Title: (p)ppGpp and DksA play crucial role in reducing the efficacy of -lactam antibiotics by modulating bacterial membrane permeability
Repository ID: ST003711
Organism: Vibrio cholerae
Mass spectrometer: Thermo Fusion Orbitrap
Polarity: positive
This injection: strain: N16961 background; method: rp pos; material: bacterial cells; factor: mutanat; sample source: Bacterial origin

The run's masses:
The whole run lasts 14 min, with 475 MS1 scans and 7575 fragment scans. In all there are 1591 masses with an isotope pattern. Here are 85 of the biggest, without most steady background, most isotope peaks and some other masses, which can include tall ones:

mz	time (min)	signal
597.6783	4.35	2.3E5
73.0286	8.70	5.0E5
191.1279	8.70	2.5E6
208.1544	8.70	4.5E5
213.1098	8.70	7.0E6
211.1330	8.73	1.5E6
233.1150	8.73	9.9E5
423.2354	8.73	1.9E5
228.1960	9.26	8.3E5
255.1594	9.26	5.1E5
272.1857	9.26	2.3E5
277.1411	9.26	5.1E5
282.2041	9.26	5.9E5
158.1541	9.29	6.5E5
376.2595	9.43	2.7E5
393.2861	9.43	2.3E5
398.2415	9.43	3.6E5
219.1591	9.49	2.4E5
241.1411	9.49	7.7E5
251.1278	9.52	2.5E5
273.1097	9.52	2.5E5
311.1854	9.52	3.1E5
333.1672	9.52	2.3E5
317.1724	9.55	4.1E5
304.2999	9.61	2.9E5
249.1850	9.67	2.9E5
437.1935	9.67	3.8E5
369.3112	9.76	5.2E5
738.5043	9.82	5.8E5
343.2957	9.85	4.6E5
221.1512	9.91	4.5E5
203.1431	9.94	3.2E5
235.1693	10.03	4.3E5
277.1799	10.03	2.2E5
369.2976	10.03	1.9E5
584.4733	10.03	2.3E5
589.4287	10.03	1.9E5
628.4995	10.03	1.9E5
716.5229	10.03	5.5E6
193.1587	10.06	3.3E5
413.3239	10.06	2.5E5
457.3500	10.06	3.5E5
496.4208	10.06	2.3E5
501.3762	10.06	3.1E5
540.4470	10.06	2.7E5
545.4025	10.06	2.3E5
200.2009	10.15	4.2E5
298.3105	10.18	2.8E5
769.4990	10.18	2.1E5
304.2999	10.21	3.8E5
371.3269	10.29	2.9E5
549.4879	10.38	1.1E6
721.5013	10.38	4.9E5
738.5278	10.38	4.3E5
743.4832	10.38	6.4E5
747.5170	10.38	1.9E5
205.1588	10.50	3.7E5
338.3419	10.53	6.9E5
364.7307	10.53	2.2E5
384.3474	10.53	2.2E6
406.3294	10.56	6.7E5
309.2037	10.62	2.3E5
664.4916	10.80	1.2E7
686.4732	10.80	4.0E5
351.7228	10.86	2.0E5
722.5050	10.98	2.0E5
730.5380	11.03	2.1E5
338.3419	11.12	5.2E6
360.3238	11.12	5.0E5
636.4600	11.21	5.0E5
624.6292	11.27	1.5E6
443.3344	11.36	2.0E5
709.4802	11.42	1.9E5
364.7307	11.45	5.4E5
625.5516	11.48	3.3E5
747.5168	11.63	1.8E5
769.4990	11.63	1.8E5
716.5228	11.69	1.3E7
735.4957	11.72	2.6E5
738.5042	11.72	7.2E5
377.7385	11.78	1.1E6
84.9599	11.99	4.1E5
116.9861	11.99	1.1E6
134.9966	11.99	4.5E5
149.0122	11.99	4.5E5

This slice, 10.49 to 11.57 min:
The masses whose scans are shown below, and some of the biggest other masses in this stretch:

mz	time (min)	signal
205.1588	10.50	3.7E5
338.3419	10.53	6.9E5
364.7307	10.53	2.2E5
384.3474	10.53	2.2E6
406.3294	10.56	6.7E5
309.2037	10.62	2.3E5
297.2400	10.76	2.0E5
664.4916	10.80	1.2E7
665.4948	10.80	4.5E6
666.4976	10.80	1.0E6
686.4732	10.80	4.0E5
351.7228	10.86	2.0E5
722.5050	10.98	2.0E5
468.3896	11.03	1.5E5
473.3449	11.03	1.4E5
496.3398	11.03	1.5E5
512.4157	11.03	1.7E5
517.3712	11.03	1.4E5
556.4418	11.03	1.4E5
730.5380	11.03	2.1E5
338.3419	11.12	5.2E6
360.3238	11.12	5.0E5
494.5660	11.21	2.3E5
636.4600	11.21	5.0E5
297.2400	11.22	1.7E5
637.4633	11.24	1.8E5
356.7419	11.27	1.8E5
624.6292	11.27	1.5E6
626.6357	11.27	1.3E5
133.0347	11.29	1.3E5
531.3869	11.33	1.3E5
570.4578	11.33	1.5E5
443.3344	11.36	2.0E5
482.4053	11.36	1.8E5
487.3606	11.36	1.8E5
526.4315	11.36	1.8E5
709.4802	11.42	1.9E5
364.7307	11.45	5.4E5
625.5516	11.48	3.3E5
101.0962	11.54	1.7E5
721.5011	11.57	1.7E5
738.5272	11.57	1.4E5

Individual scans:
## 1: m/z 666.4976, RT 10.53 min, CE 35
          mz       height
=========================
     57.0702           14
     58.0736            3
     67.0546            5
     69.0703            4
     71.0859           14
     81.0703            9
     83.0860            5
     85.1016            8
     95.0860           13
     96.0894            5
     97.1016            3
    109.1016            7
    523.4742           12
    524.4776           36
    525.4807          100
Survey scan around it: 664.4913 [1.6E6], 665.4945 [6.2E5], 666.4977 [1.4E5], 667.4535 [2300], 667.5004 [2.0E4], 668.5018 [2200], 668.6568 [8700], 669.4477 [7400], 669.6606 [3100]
Best ion formula, uncertain: C35H71NO8P+. What was isolated is the M+2 isotope of that ion. Estimated probability 0.69.

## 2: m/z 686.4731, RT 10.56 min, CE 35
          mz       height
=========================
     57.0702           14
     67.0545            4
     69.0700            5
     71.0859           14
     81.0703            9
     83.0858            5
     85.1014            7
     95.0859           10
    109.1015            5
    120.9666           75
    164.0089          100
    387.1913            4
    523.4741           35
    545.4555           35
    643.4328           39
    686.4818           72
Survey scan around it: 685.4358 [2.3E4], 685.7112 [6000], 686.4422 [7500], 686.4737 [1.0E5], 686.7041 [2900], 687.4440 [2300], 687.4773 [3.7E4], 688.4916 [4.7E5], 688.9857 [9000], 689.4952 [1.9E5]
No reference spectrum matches. No confident formula. Neutral losses: C2H8NO4P to 545.4555. By mass alone: 109.1015 C8H13+, 95.0859 C7H11+, 85.1014 C6H13+, 83.0858 C6H11+, 81.0703 C6H9+, 71.0859 C5H11+, 57.0702 C4H9+.

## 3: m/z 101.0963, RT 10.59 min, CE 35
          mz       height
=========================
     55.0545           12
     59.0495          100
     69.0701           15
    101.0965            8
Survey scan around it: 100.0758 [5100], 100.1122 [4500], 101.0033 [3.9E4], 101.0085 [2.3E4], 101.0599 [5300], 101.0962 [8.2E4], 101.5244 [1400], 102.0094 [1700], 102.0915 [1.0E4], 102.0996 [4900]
Likely formula C6H12O ([M+H]+, ion C6H13O+). Estimated probability 0.86. Class: Organooxygen compounds.
Peak formulas, by exact mass:
  101.0965 precursor
  69.0701 C5H9+
  59.0495 C3H7O+
  55.0545 C4H7+

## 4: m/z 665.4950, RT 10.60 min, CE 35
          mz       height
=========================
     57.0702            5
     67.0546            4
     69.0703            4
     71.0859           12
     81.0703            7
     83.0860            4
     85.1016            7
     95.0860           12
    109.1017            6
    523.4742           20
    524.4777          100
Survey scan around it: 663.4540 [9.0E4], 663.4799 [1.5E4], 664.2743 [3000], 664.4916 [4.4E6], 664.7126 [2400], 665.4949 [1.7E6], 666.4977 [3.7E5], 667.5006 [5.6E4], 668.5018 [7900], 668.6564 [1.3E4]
Composition C35H71NO8P+; not identified further. What was isolated is the M+1 isotope of that ion.

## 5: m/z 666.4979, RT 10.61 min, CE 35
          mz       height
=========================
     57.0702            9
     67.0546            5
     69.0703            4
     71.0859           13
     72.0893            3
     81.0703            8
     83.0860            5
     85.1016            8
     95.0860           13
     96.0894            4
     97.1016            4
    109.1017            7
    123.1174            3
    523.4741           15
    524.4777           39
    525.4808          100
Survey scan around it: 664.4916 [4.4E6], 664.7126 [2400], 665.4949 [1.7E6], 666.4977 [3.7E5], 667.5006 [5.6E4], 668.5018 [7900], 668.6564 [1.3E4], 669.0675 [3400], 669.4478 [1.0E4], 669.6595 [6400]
Composition C35H71NO8P+; not identified further. What was isolated is the M+2 isotope of that ion. Estimated probability 0.94.

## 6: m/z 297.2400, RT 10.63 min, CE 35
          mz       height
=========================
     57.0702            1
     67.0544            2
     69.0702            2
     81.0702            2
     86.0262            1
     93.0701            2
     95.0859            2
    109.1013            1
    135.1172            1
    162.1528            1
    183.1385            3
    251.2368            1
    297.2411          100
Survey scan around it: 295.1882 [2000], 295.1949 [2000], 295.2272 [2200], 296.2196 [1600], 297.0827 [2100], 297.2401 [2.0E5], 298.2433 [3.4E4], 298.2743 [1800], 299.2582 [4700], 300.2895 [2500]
Likely formula C16H34O3 ([M+Na]+, ion C16H34NaO3+). This ion alone may not settle the call. Estimated probability 0.92.
Peak formulas, by exact mass:
  297.2411 precursor
  135.1172 C10H15+
  109.1013 C8H13+
  95.0859 C7H11+
  93.0701 C7H9+
  81.0702 C6H9+
  69.0702 C5H9+
  67.0544 C5H7+
  57.0702 C4H9+

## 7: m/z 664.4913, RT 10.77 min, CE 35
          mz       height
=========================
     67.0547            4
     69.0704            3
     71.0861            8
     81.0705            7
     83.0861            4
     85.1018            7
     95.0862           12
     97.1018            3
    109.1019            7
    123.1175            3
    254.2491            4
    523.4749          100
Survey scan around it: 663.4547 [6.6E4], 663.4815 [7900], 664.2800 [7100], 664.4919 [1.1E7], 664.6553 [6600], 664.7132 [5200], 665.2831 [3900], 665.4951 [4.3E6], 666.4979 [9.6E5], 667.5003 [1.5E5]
PE 30:0, C35H70NO8P, [M+H]+; phosphatidylethanolamine by its class-specific fragments.
Peak formulas, by exact mass:
  523.4749 C33H63O4+
  109.1019 C8H13+
  95.0862 C7H11+
  85.1018 C6H13+
  83.0861 C6H11+
  81.0705 C6H9+
  71.0861 C5H11+

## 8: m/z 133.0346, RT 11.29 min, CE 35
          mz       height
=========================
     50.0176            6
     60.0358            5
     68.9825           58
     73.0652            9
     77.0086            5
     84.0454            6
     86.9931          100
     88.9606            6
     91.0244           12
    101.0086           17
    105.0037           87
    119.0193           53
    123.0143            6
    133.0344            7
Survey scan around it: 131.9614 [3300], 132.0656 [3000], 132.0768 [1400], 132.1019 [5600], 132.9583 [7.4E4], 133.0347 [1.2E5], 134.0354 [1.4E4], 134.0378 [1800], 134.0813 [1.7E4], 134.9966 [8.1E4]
Likely magnesium adduct ion: MgC3H9O4+. Estimated probability 0.97.

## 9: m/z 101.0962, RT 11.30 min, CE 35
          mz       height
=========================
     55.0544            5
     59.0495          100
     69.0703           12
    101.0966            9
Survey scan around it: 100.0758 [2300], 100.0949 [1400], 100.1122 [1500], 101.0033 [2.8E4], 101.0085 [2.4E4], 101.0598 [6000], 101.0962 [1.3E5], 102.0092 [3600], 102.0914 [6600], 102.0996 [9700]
Likely formula C6H12O ([M+H]+, ion C6H13O+). Estimated probability 0.86.
Peak formulas, by exact mass:
  101.0966 precursor
  69.0703 C5H9+
  59.0495 C3H7O+
  55.0544 C4H7+

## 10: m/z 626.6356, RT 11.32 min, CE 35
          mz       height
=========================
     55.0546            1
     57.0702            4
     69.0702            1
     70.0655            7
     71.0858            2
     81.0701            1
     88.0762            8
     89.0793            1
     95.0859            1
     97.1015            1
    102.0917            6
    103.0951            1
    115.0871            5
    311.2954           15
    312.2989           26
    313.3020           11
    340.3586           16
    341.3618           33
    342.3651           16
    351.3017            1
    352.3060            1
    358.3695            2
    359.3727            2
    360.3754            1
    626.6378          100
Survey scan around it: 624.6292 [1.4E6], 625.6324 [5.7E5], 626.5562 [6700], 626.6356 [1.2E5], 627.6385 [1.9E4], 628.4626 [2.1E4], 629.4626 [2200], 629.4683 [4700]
Best ion formula, uncertain: C40H82NO3+. What was isolated is the M+2 isotope of that ion.

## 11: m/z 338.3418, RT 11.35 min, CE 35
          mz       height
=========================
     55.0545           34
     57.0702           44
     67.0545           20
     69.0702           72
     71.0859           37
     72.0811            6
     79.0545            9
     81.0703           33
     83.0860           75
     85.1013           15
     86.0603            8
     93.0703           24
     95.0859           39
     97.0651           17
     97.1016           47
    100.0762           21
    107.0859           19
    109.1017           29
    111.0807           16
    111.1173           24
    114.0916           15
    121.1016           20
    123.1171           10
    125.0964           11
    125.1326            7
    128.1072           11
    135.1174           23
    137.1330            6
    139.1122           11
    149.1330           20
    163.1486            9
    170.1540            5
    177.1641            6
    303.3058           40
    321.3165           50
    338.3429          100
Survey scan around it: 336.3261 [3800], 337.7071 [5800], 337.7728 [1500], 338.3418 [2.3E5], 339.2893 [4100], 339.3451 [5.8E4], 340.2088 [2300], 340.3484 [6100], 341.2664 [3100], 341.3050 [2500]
Likely formula C22H43NO ([M+H]+, ion C22H44NO+). Estimated probability 0.94.
Peak formulas, by exact mass:
  338.3429 precursor
  321.3165 C22H41O+
  303.3058 C22H39+
  177.1641 C13H21+
  170.1540 C10H20NO+
  163.1486 C12H19+
  149.1330 C11H17+
  139.1122 C9H15O+
  137.1330 C10H17+
  135.1174 C10H15+
  128.1072 C7H14NO+
  125.1326 C9H17+
  125.0964 C8H13O+
  123.1171 C9H15+
  121.1016 C9H13+
  114.0916 C6H12NO+
  111.1173 C8H15+
  111.0807 C7H11O+
  109.1017 C8H13+
  107.0859 C8H11+
  100.0762 C5H10NO+
  97.1016 C7H13+
  97.0651 C6H9O+
  95.0859 C7H11+
  93.0703 C7H9+
  86.0603 C4H8NO+
  85.1013 C6H13+
  83.0860 C6H11+
  81.0703 C6H9+
  79.0545 C6H7+
  72.0811 C4H10N+
  71.0859 C5H11+
  69.0702 C5H9+
  67.0545 C5H7+
  57.0702 C4H9+
  55.0545 C4H7+

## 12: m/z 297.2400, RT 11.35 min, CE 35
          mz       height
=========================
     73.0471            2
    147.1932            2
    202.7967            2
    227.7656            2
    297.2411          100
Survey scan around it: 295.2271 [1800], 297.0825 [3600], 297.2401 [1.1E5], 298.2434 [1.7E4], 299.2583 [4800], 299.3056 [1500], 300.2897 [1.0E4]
Composition C16H34NaO3+; not identified further. This ion alone may not settle the call.

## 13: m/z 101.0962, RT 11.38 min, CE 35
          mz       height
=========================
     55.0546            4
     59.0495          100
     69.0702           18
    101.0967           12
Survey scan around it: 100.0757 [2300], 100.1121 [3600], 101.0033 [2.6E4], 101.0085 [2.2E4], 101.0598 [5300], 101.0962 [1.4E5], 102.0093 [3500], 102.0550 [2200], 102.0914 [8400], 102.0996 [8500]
Likely formula C6H12O ([M+H]+, ion C6H13O+). Estimated probability 0.86.
Peak formulas, by exact mass:
  101.0967 precursor
  69.0702 C5H9+
  59.0495 C3H7O+
  55.0546 C4H7+

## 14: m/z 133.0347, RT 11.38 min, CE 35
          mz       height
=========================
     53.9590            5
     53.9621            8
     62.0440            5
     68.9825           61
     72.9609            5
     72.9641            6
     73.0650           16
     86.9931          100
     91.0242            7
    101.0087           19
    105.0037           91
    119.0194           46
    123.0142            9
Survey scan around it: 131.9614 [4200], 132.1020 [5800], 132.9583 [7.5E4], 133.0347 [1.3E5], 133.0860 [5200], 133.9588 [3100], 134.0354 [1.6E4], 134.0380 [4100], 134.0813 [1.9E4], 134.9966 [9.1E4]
Likely magnesium adduct ion: MgC3H9O4+. Estimated probability 0.97.

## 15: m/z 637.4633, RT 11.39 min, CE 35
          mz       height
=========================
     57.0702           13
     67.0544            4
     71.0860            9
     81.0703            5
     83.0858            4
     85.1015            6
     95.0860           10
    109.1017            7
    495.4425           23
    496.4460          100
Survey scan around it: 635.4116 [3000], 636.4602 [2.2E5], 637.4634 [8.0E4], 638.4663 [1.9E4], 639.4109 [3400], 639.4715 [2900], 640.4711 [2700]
Composition C33H67NO8P+; not identified further. What was isolated is the M+1 isotope of that ion.

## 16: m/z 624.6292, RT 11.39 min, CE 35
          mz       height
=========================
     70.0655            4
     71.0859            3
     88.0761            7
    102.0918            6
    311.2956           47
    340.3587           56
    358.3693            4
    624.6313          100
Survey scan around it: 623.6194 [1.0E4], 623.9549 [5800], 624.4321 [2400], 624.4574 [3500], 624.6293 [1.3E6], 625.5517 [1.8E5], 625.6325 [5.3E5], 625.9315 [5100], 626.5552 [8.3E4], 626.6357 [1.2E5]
Tentatively 2-[2-hydroxyethyl(octadecyl)amino]ethyl octadecanoate, CCCCCCCCCCCCCCCCCCN(CCO)CCOC(=O)CCCCCCCCCCCCCCCCC or a related isomer (C40H81NO3, [M+H]+). Estimated probability 0.68.
Peak formulas, by exact mass:
  624.6313 precursor
  358.3693 C22H48NO2+
  340.3587 C22H46NO+
  311.2956 C20H39O2+
  102.0918 C5H12NO+
  88.0761 C4H10NO+
  71.0859 C5H11+
  70.0655 C4H8N+

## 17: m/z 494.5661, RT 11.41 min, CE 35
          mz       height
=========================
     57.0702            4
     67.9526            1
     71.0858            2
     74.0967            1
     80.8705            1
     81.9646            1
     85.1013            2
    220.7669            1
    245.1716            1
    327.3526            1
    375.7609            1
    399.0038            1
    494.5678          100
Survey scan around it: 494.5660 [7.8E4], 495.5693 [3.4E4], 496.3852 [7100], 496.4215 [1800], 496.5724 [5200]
Best ion formula, uncertain: C34H72N+. Estimated probability 0.84.
Peak formulas, by exact mass:
  494.5678 precursor
  85.1013 C6H13+
  74.0967 C4H12N+
  71.0858 C5H11+
  57.0702 C4H9+

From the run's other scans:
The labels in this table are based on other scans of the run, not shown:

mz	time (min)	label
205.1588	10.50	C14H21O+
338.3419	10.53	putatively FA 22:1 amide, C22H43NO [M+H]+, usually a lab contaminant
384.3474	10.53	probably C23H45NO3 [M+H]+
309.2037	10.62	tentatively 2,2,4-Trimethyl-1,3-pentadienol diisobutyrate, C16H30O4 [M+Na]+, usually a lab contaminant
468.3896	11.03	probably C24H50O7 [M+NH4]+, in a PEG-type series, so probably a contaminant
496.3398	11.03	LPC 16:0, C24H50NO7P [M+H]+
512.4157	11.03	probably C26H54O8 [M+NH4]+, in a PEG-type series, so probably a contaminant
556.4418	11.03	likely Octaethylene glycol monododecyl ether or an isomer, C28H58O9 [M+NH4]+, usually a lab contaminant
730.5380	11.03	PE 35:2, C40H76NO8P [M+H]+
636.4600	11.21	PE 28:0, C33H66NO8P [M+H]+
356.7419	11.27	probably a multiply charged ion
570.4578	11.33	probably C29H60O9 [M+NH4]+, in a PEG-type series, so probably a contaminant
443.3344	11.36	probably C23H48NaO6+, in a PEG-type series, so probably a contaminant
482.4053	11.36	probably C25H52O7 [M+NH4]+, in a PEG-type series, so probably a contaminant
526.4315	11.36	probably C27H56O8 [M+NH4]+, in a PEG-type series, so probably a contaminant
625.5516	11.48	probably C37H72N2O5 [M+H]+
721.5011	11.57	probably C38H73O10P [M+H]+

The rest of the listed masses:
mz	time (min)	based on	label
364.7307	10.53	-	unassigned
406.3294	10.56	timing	probably [M+Na]+ of the molecule that gives 384.3474 (C23H45NO3)
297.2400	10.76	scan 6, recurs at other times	probably C16H34O3 [M+Na]+ (perhaps background, or a peak's tail)
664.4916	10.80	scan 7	PE 30:0, C35H70NO8P [M+H]+
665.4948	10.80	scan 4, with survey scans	probably an isotope peak of 664.4916
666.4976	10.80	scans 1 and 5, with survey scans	probably an isotope peak of 664.4916
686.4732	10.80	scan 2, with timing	probably [M+Na]+ of the molecule that gives 664.4916 (PE 30:0)
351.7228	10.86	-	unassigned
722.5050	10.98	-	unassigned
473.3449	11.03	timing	probably [M+Na]+ of the molecule that gives 468.3896 (C24H50O7), in a PEG-type series, so probably a contaminant
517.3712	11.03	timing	probably [M+Na]+ of the molecule that gives 512.4157 (C26H54O8), in a PEG-type series, so probably a contaminant
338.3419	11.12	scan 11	probably C22H43NO [M+H]+
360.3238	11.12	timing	probably [M+Na]+ of the molecule that gives 338.3419 (C22H43NO)
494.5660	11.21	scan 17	tentatively C34H72N+
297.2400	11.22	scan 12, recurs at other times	probably C16H34NaO3+ (perhaps background, or a peak's tail)
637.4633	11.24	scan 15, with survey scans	probably an isotope peak of 636.4600
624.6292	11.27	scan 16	tentatively 2-[2-hydroxyethyl(octadecyl)amino]ethyl octadecanoate or an isomer, C40H81NO3 [M+H]+, usually a lab contaminant
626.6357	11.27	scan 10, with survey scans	probably an isotope peak of 624.6292
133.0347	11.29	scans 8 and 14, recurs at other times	probably a magnesium adduct ion (perhaps background, or a peak's tail)
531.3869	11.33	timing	probably [M+Na]+ of the molecule that gives 526.4315 (C27H56O8), in a PEG-type series, so probably a contaminant
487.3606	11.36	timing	probably [M+Na]+ of the molecule that gives 482.4053 (C25H52O7), in a PEG-type series, so probably a contaminant
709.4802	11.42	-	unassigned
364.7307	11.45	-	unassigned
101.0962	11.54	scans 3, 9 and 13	probably C6H12O [M+H]+
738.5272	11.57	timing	probably [M+NH4]+ of the molecule that gives 721.5011 (C38H73O10P)

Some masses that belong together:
- At 10.53 min, 2 masses probably come from one molecule, C23H45NO3: 384.3474 [M+H]+ and 406.3294 [M+Na]+.
- At 10.80 min, 2 masses probably come from one molecule, PE 30:0 (C35H70NO8P): 664.4916 [M+H]+ and 686.4732 [M+Na]+.
- At 11.03 min, 2 masses probably come from one molecule, C26H54O8, in a PEG-type series, so probably a contaminant: 512.4157 [M+NH4]+ and 517.3712 [M+Na]+.
- At 11.03 min, 2 masses probably come from one molecule, C24H50O7, in a PEG-type series, so probably a contaminant: 468.3896 [M+NH4]+ and 473.3449 [M+Na]+.
- At 11.12 min, 2 masses probably come from one molecule, C22H43NO: 338.3419 [M+H]+ and 360.3238 [M+Na]+.
- At 11.36 min, 2 masses probably come from one molecule, C25H52O7, in a PEG-type series, so probably a contaminant: 482.4053 [M+NH4]+ and 487.3606 [M+Na]+.
- At 11.36 min, 2 masses probably come from one molecule, C27H56O8, in a PEG-type series, so probably a contaminant: 526.4315 [M+NH4]+ and 531.3869 [M+Na]+.
- At 11.57 min, 2 masses probably come from one molecule, C38H73O10P: 721.5011 [M+H]+ and 738.5272 [M+NH4]+.